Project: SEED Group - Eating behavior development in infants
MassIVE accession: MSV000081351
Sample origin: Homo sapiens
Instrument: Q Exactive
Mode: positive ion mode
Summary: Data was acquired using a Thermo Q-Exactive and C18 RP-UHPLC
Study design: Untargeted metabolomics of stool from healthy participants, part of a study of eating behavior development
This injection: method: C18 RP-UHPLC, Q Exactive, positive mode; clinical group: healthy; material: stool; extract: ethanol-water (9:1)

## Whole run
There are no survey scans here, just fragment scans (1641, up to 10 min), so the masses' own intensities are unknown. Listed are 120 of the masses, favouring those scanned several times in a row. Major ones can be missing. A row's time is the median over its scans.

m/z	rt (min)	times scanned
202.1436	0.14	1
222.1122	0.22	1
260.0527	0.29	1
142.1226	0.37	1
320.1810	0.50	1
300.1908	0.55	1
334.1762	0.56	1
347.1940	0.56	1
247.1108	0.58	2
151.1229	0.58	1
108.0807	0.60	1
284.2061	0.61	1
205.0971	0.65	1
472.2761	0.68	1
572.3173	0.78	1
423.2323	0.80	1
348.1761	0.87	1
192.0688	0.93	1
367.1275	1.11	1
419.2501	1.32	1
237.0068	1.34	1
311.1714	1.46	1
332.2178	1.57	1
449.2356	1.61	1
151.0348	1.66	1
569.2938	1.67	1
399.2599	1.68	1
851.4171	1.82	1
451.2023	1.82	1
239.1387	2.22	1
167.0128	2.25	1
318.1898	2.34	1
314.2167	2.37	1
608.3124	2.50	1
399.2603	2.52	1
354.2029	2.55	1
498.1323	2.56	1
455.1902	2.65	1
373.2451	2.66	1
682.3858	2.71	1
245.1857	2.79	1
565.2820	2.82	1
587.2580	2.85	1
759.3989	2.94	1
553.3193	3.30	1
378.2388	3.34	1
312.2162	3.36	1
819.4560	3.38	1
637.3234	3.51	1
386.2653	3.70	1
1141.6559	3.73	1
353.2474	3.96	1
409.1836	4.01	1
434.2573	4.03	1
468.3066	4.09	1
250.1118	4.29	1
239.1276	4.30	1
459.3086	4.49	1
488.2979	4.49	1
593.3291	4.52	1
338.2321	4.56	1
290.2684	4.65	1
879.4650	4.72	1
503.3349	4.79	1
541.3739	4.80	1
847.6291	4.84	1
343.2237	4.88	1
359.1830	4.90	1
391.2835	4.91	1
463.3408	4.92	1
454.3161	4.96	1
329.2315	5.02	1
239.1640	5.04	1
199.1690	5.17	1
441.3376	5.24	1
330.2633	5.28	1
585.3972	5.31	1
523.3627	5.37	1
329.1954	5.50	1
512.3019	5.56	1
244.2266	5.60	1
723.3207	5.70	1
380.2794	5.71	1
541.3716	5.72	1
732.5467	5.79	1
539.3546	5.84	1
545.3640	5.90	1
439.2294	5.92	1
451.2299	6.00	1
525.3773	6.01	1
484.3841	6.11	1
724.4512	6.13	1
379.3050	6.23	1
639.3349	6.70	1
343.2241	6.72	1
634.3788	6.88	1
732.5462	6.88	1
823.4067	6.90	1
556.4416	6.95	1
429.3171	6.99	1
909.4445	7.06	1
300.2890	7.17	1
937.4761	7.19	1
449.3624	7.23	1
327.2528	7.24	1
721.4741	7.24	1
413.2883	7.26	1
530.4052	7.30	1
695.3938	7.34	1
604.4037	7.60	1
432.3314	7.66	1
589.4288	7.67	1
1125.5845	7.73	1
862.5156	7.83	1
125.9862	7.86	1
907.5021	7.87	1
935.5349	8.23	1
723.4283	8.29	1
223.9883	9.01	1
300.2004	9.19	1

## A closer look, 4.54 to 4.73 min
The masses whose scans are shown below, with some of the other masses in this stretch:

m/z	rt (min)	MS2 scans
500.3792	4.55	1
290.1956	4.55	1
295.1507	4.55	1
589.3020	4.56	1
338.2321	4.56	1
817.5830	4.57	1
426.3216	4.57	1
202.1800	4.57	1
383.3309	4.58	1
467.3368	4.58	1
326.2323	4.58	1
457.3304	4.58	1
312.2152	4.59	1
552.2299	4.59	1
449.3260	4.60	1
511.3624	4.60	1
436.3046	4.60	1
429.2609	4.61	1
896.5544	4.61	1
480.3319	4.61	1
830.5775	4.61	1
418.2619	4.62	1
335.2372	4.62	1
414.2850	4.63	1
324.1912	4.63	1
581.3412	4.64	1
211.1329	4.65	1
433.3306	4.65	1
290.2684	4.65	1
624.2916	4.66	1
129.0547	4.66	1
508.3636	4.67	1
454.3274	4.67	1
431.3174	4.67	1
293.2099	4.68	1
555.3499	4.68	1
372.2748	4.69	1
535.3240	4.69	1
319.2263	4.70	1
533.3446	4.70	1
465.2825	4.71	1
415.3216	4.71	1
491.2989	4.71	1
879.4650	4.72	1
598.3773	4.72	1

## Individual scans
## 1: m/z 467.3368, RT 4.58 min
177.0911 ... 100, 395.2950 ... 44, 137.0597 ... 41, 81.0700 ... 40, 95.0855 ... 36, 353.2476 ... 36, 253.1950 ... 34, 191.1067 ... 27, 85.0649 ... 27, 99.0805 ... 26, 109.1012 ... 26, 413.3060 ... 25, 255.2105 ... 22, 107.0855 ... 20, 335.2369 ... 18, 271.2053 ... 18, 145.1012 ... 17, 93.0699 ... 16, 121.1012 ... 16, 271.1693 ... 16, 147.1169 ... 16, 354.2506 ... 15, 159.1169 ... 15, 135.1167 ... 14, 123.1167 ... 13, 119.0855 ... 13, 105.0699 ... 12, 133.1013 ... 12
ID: The ion is C27H47O6+. Another ion of the same compound would help confirm this.
Annotated peaks:
81.0700 C6H9+
85.0649 C5H9O+
93.0699 C7H9+
95.0855 C7H11+
99.0805 C6H11O+
105.0699 C8H9+
107.0855 C8H11+
109.1012 C8H13+
119.0855 C9H11+
121.1012 C9H13+
123.1167 C9H15+
133.1013 C10H13+
135.1167 C10H15+
137.0597 C8H9O2+
145.1012 C11H13+
147.1169 C11H15+
159.1169 C12H15+
177.0911 C11H13O2+
191.1067 C12H15O2+
253.1950 C19H25+
255.2105 C19H27+
335.2369 C24H31O+
353.2476 C24H33O2+
395.2950 C27H39O2+
413.3060 C27H41O3+ loss of 3 H2O

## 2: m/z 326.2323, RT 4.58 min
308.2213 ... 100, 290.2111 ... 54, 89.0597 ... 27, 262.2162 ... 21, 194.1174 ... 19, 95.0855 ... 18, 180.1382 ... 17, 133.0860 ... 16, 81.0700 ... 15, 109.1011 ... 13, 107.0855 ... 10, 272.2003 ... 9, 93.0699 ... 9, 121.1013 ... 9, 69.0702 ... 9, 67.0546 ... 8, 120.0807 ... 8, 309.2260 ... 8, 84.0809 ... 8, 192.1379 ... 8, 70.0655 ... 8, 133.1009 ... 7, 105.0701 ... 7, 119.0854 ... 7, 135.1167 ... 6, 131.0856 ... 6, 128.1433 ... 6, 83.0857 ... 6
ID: Likely formula C18H31NO4 ([M+H]+, ion C18H32NO4+).
Annotated peaks:
67.0546 C5H7+
69.0702 C5H9+
70.0655 C4H8N+
81.0700 C6H9+
83.0857 C6H11+
84.0809 C5H10N+
93.0699 C7H9+
95.0855 C7H11+
105.0701 C8H9+
107.0855 C8H11+
109.1011 C8H13+
119.0854 C9H11+
120.0807 C8H10N+
121.1013 C9H13+
128.1433 C8H18N+ loss of C10H14O4
131.0856 C10H11+
133.1009 C10H13+ loss of C8H19NO4
135.1167 C10H15+ loss of C8H17NO4
180.1382 C11H18NO+ loss of C7H14O3
192.1379 C12H18NO+ loss of C6H14O3
194.1174 C11H16NO2+ loss of C7H16O2
262.2162 C17H28NO+ loss of CH2O2 + H2O
272.2003 C18H26NO+ loss of 3 H2O
290.2111 C18H28NO2+ loss of 2 H2O
308.2213 C18H30NO3+ loss of H2O

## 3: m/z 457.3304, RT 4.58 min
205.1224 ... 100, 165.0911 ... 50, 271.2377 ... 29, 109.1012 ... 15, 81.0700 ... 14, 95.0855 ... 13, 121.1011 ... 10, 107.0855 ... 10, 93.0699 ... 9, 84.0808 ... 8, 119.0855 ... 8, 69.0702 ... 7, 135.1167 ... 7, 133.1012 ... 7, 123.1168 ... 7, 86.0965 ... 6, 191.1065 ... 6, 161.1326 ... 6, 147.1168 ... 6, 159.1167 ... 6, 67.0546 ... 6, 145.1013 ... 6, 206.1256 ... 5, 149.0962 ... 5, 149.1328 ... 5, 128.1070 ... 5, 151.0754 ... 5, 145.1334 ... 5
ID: Likely formula C29H44O4 ([M+H]+, ion C29H45O4+).
Structure candidates for C29H44O4 [M+H]+, most likely first:
CC(=CCCC(C)=CCCC1(C)CCc2c(C)c(O)c(C)c(C)c2O1)CCC=C(CO)CO 0.35
CC(=CCCC(C)=CCCC(C)(O)CCc1c(C)c(O)c(C)c(C)c1O)CCC=C1COC1 0.06
none of these 0.59
Annotated peaks:
67.0546 C5H7+
69.0702 C5H9+
81.0700 C6H9+
93.0699 C7H9+
95.0855 C7H11+
107.0855 C8H11+
109.1012 C8H13+
119.0855 C9H11+
121.1011 C9H13+
123.1168 C9H15+
133.1012 C10H13+
135.1167 C10H15+
145.1013 C11H13+
147.1168 C11H15+
149.0962 C10H13O+
149.1328 C11H17+
151.0754 C9H11O2+
159.1167 C12H15+
161.1326 C12H17+
165.0911 C10H13O2+
191.1065 C12H15O2+
205.1224 C13H17O2+

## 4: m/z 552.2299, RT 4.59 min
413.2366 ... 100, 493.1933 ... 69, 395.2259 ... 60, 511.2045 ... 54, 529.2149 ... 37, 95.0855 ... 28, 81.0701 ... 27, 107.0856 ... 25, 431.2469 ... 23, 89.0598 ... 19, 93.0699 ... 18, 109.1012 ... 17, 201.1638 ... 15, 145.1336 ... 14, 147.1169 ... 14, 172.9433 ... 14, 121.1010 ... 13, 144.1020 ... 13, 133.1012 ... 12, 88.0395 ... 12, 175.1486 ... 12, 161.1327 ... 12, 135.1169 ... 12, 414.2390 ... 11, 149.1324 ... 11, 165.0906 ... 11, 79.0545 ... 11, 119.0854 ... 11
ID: Small ions: 161.1327 C12H17+, 149.1324 C11H17+, 147.1169 C11H15+, 145.1336 C7H17N2O+, 144.1020 C7H14NO2+, 135.1169 C10H15+, 133.1012 C10H13+, 121.1010 C9H13+, 119.0854 C9H11+, 109.1012 C8H13+, 107.0856 C8H11+, 95.0855 C7H11+, 93.0699 C7H9+, 89.0598 C4H9O2+, 88.0395 C3H6NO2+, 81.0701 C6H9+, 79.0545 C6H7+. Possible markers: 89.0598 (polyethylene glycol unit).

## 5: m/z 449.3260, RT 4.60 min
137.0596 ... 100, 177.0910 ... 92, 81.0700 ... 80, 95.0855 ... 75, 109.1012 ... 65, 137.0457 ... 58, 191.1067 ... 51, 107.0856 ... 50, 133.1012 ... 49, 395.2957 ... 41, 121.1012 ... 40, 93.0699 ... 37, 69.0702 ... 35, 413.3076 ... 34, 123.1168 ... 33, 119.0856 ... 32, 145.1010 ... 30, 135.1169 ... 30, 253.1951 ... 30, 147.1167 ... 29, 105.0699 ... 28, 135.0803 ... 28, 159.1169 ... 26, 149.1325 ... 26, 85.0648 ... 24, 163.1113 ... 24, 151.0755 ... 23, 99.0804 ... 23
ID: Ion formula probably C27H45O5+.
Structure candidates for C27H44O5 [M+H]+, most likely first:
Digitogenin, CC1CCC2(OC1)OC1C(O)C3C4CCC5CC(O)C(O)CC5(C)C4CCC3(C)C1C2C 0.14
none of these 0.86
Annotated peaks:
69.0702 C5H9+
81.0700 C6H9+
85.0648 C5H9O+
93.0699 C7H9+
95.0855 C7H11+
99.0804 C6H11O+
105.0699 C8H9+
107.0856 C8H11+
109.1012 C8H13+
119.0856 C9H11+
121.1012 C9H13+
123.1168 C9H15+
133.1012 C10H13+
135.0803 C9H11O+
135.1169 C10H15+
137.0596 C8H9O2+
145.1010 C11H13+
147.1167 C11H15+
149.1325 C11H17+
151.0755 C9H11O2+
159.1169 C12H15+
163.1113 C11H15O+
177.0910 C11H13O2+
191.1067 C12H15O2+
395.2957 C27H39O2+ loss of 3 H2O

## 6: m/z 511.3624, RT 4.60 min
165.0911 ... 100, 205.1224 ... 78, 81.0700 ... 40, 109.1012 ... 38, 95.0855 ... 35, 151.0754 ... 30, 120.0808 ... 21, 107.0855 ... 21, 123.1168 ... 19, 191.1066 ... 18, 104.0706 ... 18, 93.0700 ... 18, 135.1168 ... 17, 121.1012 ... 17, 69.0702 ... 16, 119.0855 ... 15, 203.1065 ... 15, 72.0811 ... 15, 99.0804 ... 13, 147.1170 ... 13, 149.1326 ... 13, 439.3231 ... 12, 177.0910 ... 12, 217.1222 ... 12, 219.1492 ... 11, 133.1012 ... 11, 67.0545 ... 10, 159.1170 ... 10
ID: Small ions: 159.1170 C12H15+, 149.1326 C11H17+, 147.1170 C11H15+, 135.1168 C10H15+, 133.1012 C10H13+, 123.1168 C9H15+, 121.1012 C9H13+, 120.0808 C8H10N+, 119.0855 C9H11+, 109.1012 C8H13+, 107.0855 C8H11+, 104.0706 C4H10NO2+, 99.0804 C6H11O+, 95.0855 C7H11+, 93.0700 C7H9+, 81.0700 C6H9+, 72.0811 C4H10N+, 69.0702 C5H9+, 67.0545 C5H7+. Possible markers: 120.0808 (phenylalanine immonium).

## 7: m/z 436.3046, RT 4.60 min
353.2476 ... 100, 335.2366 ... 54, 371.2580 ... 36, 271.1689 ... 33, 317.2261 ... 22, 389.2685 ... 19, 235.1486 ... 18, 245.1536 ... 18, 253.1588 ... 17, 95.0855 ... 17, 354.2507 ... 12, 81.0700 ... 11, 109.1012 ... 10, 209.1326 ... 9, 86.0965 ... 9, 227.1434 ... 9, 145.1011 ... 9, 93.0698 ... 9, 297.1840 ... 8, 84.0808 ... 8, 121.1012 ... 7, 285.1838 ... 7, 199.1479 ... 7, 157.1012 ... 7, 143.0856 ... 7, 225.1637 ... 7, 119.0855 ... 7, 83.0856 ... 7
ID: Small ions: 157.1012 C12H13+, 145.1011 C11H13+, 143.0856 C11H11+, 121.1012 C9H13+, 119.0855 C9H11+, 109.1012 C8H13+, 95.0855 C7H11+, 93.0698 C7H9+, 86.0965 C5H12N+, 84.0808 C5H10N+, 83.0856 C6H11+, 81.0700 C6H9+. Candidate ion formulas, none certain: C25H42NO5+, score 0.46.

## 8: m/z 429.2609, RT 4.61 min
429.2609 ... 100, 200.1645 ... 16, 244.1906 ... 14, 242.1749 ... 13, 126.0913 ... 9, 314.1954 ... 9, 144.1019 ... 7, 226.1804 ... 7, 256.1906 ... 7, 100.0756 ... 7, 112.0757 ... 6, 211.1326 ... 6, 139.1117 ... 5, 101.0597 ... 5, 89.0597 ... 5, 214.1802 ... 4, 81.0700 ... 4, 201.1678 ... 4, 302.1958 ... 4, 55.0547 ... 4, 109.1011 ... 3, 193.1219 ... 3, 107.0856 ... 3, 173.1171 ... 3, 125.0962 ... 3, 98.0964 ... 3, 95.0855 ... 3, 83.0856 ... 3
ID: Small ions: 144.1019 C7H14NO2+, 139.1117 C9H15O+, 126.0913 C7H12NO+, 125.0962 C8H13O+, 112.0757 C6H10NO+, 109.1011 C8H13+, 107.0856 C8H11+, 101.0597 C5H9O2+, 100.0756 C5H10NO+, 98.0964 C6H12N+, 95.0855 C7H11+, 89.0597 C4H9O2+, 83.0856 C6H11+, 81.0700 C6H9+, 55.0547 C4H7+. Possible markers: 89.0597 (polyethylene glycol unit).

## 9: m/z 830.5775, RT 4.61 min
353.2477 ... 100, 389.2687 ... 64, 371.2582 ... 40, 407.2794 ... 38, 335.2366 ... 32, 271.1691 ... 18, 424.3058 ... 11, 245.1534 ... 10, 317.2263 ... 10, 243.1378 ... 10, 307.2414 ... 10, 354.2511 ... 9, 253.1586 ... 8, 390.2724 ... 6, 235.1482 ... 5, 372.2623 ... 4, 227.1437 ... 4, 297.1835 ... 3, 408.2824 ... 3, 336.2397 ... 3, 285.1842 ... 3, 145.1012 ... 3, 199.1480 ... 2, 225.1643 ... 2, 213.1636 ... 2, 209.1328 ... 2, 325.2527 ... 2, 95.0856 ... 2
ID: Tentatively CC(CCC(=O)O)C1CCC2C3C(=O)C(O)C4CC(O)CCC4(C)C3CCC12C or a related isomer (C24H38O5, [2M+NH4]+). Class: Steroids and steroid derivatives. Another ion of the same compound would help confirm this.
Annotated peaks:
235.1482 C18H19+
243.1378 C16H19O2+
245.1534 C16H21O2+
253.1586 C18H21O+
271.1691 C18H23O2+
307.2414 C23H31+
317.2263 C24H29+
335.2366 C24H31O+
353.2477 C24H33O2+
371.2582 C24H35O3+
389.2687 C24H37O4+
407.2794 C24H39O5+
424.3058 C24H42NO5+

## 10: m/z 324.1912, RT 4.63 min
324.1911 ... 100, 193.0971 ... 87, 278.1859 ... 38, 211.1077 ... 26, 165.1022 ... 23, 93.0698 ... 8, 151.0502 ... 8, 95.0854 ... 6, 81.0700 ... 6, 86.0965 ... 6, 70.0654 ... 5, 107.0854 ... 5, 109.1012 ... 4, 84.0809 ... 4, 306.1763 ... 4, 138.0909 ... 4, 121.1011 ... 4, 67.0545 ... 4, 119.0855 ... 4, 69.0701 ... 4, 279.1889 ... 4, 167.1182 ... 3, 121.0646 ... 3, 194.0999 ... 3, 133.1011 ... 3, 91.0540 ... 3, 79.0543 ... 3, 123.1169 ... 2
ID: Likely formula C16H25N3O4 ([M+H]+, ion C16H26N3O4+). Class: Carboxylic acids and derivatives.
Annotated peaks:
67.0545 C5H7+
69.0701 C5H9+
70.0654 C4H8N+
81.0700 C6H9+
84.0809 C5H10N+
86.0965 C5H12N+
93.0698 C7H9+
95.0854 C7H11+
107.0854 C8H11+
109.1012 C8H13+
119.0855 C9H11+
121.1011 C9H13+
138.0909 C8H12NO+ loss of C8H14N2O3
151.0502 C7H7N2O2+ loss of C9H19NO2
165.1022 C9H13N2O+ loss of C7H13NO3
193.0971 C10H13N2O2+ loss of C6H13NO2
211.1077 C10H15N2O3+ loss of C6H11NO
278.1859 C15H24N3O2+ loss of CH2O2
324.1911 C16H26N3O4+ precursor

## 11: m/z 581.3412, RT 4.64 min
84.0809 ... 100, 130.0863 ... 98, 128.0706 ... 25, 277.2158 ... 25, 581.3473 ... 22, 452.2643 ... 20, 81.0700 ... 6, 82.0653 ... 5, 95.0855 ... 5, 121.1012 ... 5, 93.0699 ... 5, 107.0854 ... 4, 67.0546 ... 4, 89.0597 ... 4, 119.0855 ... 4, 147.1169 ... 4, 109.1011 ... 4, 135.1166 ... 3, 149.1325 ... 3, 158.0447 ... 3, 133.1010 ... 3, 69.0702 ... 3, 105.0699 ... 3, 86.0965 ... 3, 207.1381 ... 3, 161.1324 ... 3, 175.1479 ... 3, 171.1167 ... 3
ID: Small ions: 130.0863 C6H12NO2+, 128.0706 C6H10NO2+, 95.0855 C7H11+, 84.0809 C5H10N+, 82.0653 C5H8N+, 81.0700 C6H9+. Possible markers: 84.0809 (lysine or pipecolate immonium). Candidate ion formulas, none certain: C30H49N2O9+, score 0.15.

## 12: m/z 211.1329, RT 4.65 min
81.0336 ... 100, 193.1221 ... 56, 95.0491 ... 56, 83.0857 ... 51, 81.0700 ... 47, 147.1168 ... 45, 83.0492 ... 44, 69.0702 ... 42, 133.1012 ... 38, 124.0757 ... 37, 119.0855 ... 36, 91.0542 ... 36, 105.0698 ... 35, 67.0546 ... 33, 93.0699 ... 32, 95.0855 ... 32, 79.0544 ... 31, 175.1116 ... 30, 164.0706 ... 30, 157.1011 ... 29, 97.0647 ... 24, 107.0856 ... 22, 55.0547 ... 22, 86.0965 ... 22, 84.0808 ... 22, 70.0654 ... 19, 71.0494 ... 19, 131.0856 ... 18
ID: Precursor loses H2O to 193.1221, 2 H2O to 175.1116, 3 H2O to 157.1011, CH2O2 + H2O to 147.1168. Small ions: 147.1168 C11H15+, 133.1012 C10H13+, 119.0855 C9H11+, 107.0856 C8H11+, 105.0698 C8H9+, 97.0647 C6H9O+, 95.0855 C7H11+, 95.0491 C6H7O+, 93.0699 C7H9+, 91.0542 C7H7+, 86.0965 C5H12N+, 83.0857 C6H11+, 83.0492 C5H7O+, 81.0700 C6H9+, 81.0336 C5H5O+, 79.0544 C6H7+, 71.0494 C4H7O+, 69.0702 C5H9+, 67.0546 C5H7+, 55.0547 C4H7+. Possible markers: 91.0542 (benzyl or tropylium), 86.0965 (leucine or isoleucine immonium).

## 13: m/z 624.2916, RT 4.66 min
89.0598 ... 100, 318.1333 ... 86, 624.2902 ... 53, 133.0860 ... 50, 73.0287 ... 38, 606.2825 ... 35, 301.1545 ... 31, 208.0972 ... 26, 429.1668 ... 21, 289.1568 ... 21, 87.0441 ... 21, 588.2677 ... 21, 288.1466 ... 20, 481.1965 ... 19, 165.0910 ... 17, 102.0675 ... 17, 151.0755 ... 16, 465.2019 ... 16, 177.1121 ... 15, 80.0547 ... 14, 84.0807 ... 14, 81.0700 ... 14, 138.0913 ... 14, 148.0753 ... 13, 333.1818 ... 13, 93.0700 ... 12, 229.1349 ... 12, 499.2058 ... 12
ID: Precursor loses H2O to 606.2825. Small ions: 138.0913 C8H12NO+, 133.0860 C6H13O3+, 93.0700 C7H9+, 89.0598 C4H9O2+, 87.0441 C4H7O2+, 84.0807 C5H10N+, 81.0700 C6H9+, 73.0287 C3H5O2+. Possible markers: 133.0860 (polyethylene glycol unit), 89.0598 (polyethylene glycol unit). Candidate ion formulas, none certain: C33H42N3O9+, score 0.15.

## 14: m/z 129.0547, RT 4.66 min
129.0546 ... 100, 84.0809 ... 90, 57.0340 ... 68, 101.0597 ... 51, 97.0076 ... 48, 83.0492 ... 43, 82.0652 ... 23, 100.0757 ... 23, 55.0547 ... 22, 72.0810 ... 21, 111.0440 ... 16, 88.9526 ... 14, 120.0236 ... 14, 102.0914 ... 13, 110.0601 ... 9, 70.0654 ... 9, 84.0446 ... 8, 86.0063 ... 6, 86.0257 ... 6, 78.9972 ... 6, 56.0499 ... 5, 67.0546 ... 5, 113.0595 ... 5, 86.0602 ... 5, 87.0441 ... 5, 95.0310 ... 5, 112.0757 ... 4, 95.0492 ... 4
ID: Precursor loses H2O to 111.0440, CO to 101.0597, CH2O2 to 83.0492, C2H2O3 to 55.0547. Small ions: 111.0440 C6H7O2+, 101.0597 C5H9O2+, 87.0441 C4H7O2+, 84.0446 C4H6NO+, 83.0492 C5H7O+, 67.0546 C5H7+, 57.0340 C3H5O+, 56.0499 C3H6N+, 55.0547 C4H7+.

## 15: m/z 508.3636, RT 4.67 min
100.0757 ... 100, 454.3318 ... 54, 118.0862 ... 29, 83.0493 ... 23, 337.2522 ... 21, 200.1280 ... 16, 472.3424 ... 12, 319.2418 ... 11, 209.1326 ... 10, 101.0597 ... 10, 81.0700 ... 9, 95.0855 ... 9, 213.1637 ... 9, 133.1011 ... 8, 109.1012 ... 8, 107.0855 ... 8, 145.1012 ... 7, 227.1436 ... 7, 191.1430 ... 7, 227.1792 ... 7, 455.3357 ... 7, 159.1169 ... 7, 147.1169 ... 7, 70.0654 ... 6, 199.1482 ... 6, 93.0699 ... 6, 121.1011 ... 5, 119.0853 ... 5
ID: Likely formula C29H49NO6 ([M+H]+, ion C29H50NO6+).
Annotated peaks:
70.0654 C4H8N+
81.0700 C6H9+
83.0493 C5H7O+
93.0699 C7H9+
95.0855 C7H11+
100.0757 C5H10NO+
101.0597 C5H9O2+
107.0855 C8H11+
109.1012 C8H13+
118.0862 C5H12NO2+
119.0853 C9H11+
121.1011 C9H13+
133.1011 C10H13+
145.1012 C11H13+
147.1169 C11H15+
159.1169 C12H15+
191.1430 C13H19O+
199.1482 C15H19+
200.1280 C10H18NO3+
209.1326 C16H17+
213.1637 C16H21+
227.1436 C16H19O+
227.1792 C17H23+
454.3318 C29H44NO3+ loss of 3 H2O
472.3424 C29H46NO4+ loss of 2 H2O

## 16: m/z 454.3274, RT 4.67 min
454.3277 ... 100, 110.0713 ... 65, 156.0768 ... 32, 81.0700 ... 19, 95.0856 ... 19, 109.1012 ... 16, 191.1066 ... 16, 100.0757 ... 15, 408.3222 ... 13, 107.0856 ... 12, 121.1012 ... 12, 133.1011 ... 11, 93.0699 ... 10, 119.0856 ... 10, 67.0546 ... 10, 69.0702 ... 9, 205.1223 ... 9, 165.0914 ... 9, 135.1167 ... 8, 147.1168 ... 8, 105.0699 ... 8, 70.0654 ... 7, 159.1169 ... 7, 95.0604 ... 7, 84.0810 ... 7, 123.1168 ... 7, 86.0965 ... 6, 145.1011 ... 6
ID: Ion formula probably C27H45NNaO3+. Another ion of the same compound would help confirm this.
Annotated peaks:
67.0546 C5H7+
69.0702 C5H9+
70.0654 C4H8N+
81.0700 C6H9+
84.0810 C5H10N+
86.0965 C5H12N+
93.0699 C7H9+
95.0856 C7H11+
100.0757 C5H10NO+
105.0699 C8H9+
107.0856 C8H11+
109.1012 C8H13+
119.0856 C9H11+
121.1012 C9H13+
123.1168 C9H15+
133.1011 C10H13+
135.1167 C10H15+
145.1011 C11H13+
147.1168 C11H15+
159.1169 C12H15+
165.0914 C10H13O2+
191.1066 C12H15O2+
205.1223 C13H17O2+
408.3222 C26H43NNaO+ loss of CH2O2
454.3277 C27H45NNaO3+ precursor

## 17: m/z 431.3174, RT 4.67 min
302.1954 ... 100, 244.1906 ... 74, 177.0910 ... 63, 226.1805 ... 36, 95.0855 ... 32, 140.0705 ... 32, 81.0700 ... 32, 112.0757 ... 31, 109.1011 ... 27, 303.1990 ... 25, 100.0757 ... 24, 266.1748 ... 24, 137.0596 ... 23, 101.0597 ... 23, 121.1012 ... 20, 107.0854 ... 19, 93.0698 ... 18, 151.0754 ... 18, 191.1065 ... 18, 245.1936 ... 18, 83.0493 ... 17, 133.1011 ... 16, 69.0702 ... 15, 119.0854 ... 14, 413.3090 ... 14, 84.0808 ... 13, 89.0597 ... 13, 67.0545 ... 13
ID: Small ions: 140.0705 C7H10NO2+, 133.1011 C10H13+, 121.1012 C9H13+, 119.0854 C9H11+, 112.0757 C6H10NO+, 109.1011 C8H13+, 107.0854 C8H11+, 101.0597 C5H9O2+, 100.0757 C5H10NO+, 95.0855 C7H11+, 93.0698 C7H9+, 89.0597 C4H9O2+, 84.0808 C5H10N+, 83.0493 C5H7O+, 81.0700 C6H9+, 69.0702 C5H9+, 67.0545 C5H7+.

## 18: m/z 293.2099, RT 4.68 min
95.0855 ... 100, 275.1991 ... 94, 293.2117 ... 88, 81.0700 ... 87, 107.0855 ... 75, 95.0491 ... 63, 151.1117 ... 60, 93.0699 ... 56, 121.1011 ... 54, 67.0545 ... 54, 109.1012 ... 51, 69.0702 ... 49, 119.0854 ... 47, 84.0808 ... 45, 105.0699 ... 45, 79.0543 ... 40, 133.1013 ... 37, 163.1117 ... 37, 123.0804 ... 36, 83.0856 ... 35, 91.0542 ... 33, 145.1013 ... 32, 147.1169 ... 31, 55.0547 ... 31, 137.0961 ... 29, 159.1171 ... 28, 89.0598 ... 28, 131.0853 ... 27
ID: Precursor loses H2O to 275.1991. Small ions: 163.1117 C11H15O+, 159.1171 C12H15+, 151.1117 C10H15O+, 147.1169 C11H15+, 145.1013 C11H13+, 137.0961 C9H13O+, 133.1013 C10H13+, 131.0853 C10H11+, 123.0804 C8H11O+, 121.1011 C9H13+, 119.0854 C9H11+, 109.1012 C8H13+, 107.0855 C8H11+, 105.0699 C8H9+, 95.0855 C7H11+, 95.0491 C6H7O+, 93.0699 C7H9+, 91.0542 C7H7+, 89.0598 C4H9O2+, 84.0808 C5H10N+, 83.0856 C6H11+, 81.0700 C6H9+, 79.0543 C6H7+, 69.0702 C5H9+, 67.0545 C5H7+, 55.0547 C4H7+. Possible markers: 91.0542 (benzyl or tropylium), 89.0598 (polyethylene glycol unit), 84.0808 (lysine or pipecolate immonium).

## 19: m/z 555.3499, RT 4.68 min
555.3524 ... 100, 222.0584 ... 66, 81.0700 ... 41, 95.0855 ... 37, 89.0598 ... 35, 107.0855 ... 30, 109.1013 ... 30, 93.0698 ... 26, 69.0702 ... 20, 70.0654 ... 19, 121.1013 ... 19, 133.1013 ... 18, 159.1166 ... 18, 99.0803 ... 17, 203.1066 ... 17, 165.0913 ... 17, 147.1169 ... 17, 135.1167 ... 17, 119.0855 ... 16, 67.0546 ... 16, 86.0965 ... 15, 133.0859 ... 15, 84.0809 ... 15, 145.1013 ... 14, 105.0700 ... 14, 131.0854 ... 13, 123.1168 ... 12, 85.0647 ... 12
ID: Small ions: 159.1166 C12H15+, 147.1169 C11H15+, 145.1013 C11H13+, 135.1167 C10H15+, 133.1013 C10H13+, 133.0859 C6H13O3+, 131.0854 C10H11+, 123.1168 C9H15+, 121.1013 C9H13+, 119.0855 C9H11+, 109.1013 C8H13+, 107.0855 C8H11+, 105.0700 C8H9+, 95.0855 C7H11+, 93.0698 C7H9+, 89.0598 C4H9O2+, 86.0965 C5H12N+, 85.0647 C5H9O+, 84.0809 C5H10N+, 81.0700 C6H9+, 70.0654 C4H8N+, 69.0702 C5H9+, 67.0546 C5H7+. Possible markers: 133.0859 (polyethylene glycol unit), 89.0598 (polyethylene glycol unit), 86.0965 (leucine or isoleucine immonium).

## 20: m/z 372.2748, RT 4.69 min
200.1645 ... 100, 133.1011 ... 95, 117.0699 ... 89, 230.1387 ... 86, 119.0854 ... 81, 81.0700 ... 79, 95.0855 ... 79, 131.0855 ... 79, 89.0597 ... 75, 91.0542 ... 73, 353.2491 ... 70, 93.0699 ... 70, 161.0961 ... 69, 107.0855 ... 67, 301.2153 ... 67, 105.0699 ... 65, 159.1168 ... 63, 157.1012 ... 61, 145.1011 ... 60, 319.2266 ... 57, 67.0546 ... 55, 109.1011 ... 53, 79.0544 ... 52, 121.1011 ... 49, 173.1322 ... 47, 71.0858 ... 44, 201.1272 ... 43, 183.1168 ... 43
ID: Ion formula probably C20H38NO5+.
Annotated peaks:
67.0546 C5H7+
71.0858 C5H11+
79.0544 C6H7+
81.0700 C6H9+
91.0542 C7H7+
93.0699 C7H9+
95.0855 C7H11+
105.0699 C8H9+
107.0855 C8H11+
109.1011 C8H13+
117.0699 C9H9+
119.0854 C9H11+
121.1011 C9H13+
131.0855 C10H11+
133.1011 C10H13+
145.1011 C11H13+
157.1012 C12H13+
159.1168 C12H15+
161.0961 C11H13O+
173.1322 C13H17+
183.1168 C14H15+
200.1645 C11H22NO2+ loss of C9H16O3
201.1272 C14H17O+
230.1387 C11H20NO4+ loss of C9H18O
301.2153 C20H29O2+
319.2266 C20H31O3+ loss of 2 H2O + NH3

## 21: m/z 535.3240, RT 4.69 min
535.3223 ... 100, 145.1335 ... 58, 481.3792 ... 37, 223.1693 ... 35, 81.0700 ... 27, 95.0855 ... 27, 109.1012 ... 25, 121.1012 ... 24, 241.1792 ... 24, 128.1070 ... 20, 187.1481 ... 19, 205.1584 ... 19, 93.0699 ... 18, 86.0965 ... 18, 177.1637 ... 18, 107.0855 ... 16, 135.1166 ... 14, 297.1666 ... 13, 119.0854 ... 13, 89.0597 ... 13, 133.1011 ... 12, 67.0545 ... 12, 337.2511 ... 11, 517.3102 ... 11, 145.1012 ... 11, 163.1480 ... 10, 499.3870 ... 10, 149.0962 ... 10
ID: Small ions: 163.1480 C12H19+, 149.0962 C10H13O+, 145.1335 C7H17N2O+, 145.1012 C11H13+, 135.1166 C10H15+, 133.1011 C10H13+, 128.1070 C7H14NO+, 121.1012 C9H13+, 119.0854 C9H11+, 109.1012 C8H13+, 107.0855 C8H11+, 95.0855 C7H11+, 93.0699 C7H9+, 89.0597 C4H9O2+, 86.0965 C5H12N+, 81.0700 C6H9+, 67.0545 C5H7+. Possible markers: 89.0597 (polyethylene glycol unit), 86.0965 (leucine or isoleucine immonium).

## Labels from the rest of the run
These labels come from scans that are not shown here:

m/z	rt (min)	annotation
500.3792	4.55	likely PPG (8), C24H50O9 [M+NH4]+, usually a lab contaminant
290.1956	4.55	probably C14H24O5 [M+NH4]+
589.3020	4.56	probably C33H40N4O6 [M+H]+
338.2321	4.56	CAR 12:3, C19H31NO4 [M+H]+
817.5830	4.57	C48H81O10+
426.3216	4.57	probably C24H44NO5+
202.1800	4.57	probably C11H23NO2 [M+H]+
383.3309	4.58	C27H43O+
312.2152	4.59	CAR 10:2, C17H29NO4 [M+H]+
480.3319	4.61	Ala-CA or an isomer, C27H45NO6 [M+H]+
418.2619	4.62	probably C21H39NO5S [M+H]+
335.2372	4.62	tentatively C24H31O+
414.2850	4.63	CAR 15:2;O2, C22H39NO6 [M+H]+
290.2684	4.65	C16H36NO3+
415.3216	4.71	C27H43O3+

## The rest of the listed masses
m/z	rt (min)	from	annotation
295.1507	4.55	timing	probably [M+Na]+ of the molecule that gives 290.1956 (C14H24O5)
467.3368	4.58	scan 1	probably C27H47O6+
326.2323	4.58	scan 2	probably C18H31NO4 [M+H]+
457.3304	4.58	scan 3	probably C29H44O4 [M+H]+
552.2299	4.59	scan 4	unknown
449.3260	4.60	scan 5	tentatively C27H45O5+
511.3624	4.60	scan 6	unknown
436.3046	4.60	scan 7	unknown
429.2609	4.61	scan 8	unknown
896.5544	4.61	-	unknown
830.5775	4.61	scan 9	tentatively CC(CCC(=O)O)C1CCC2C3C(=O)C(O)C4CC(O)CCC4(C)C3CCC12C or an isomer, C24H38O5 [2M+NH4]+
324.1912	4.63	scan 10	probably C16H25N3O4 [M+H]+
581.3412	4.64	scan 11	unknown
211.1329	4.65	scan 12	unknown
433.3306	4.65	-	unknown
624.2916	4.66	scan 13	unknown
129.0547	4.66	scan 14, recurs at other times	unknown (perhaps background, or a peak's tail)
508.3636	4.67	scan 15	probably C29H49NO6 [M+H]+
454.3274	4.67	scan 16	tentatively C27H45NNaO3+
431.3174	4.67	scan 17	unknown
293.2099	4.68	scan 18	unknown
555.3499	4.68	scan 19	unknown
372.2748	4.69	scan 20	tentatively C20H38NO5+
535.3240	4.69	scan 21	unknown
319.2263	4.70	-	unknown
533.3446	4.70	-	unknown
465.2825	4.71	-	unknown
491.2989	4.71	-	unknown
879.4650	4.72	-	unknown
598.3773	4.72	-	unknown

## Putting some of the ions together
- At 4.55 min, 2 masses probably come from one molecule, C14H24O5: 290.1956 [M+NH4]+ and 295.1507 [M+Na]+.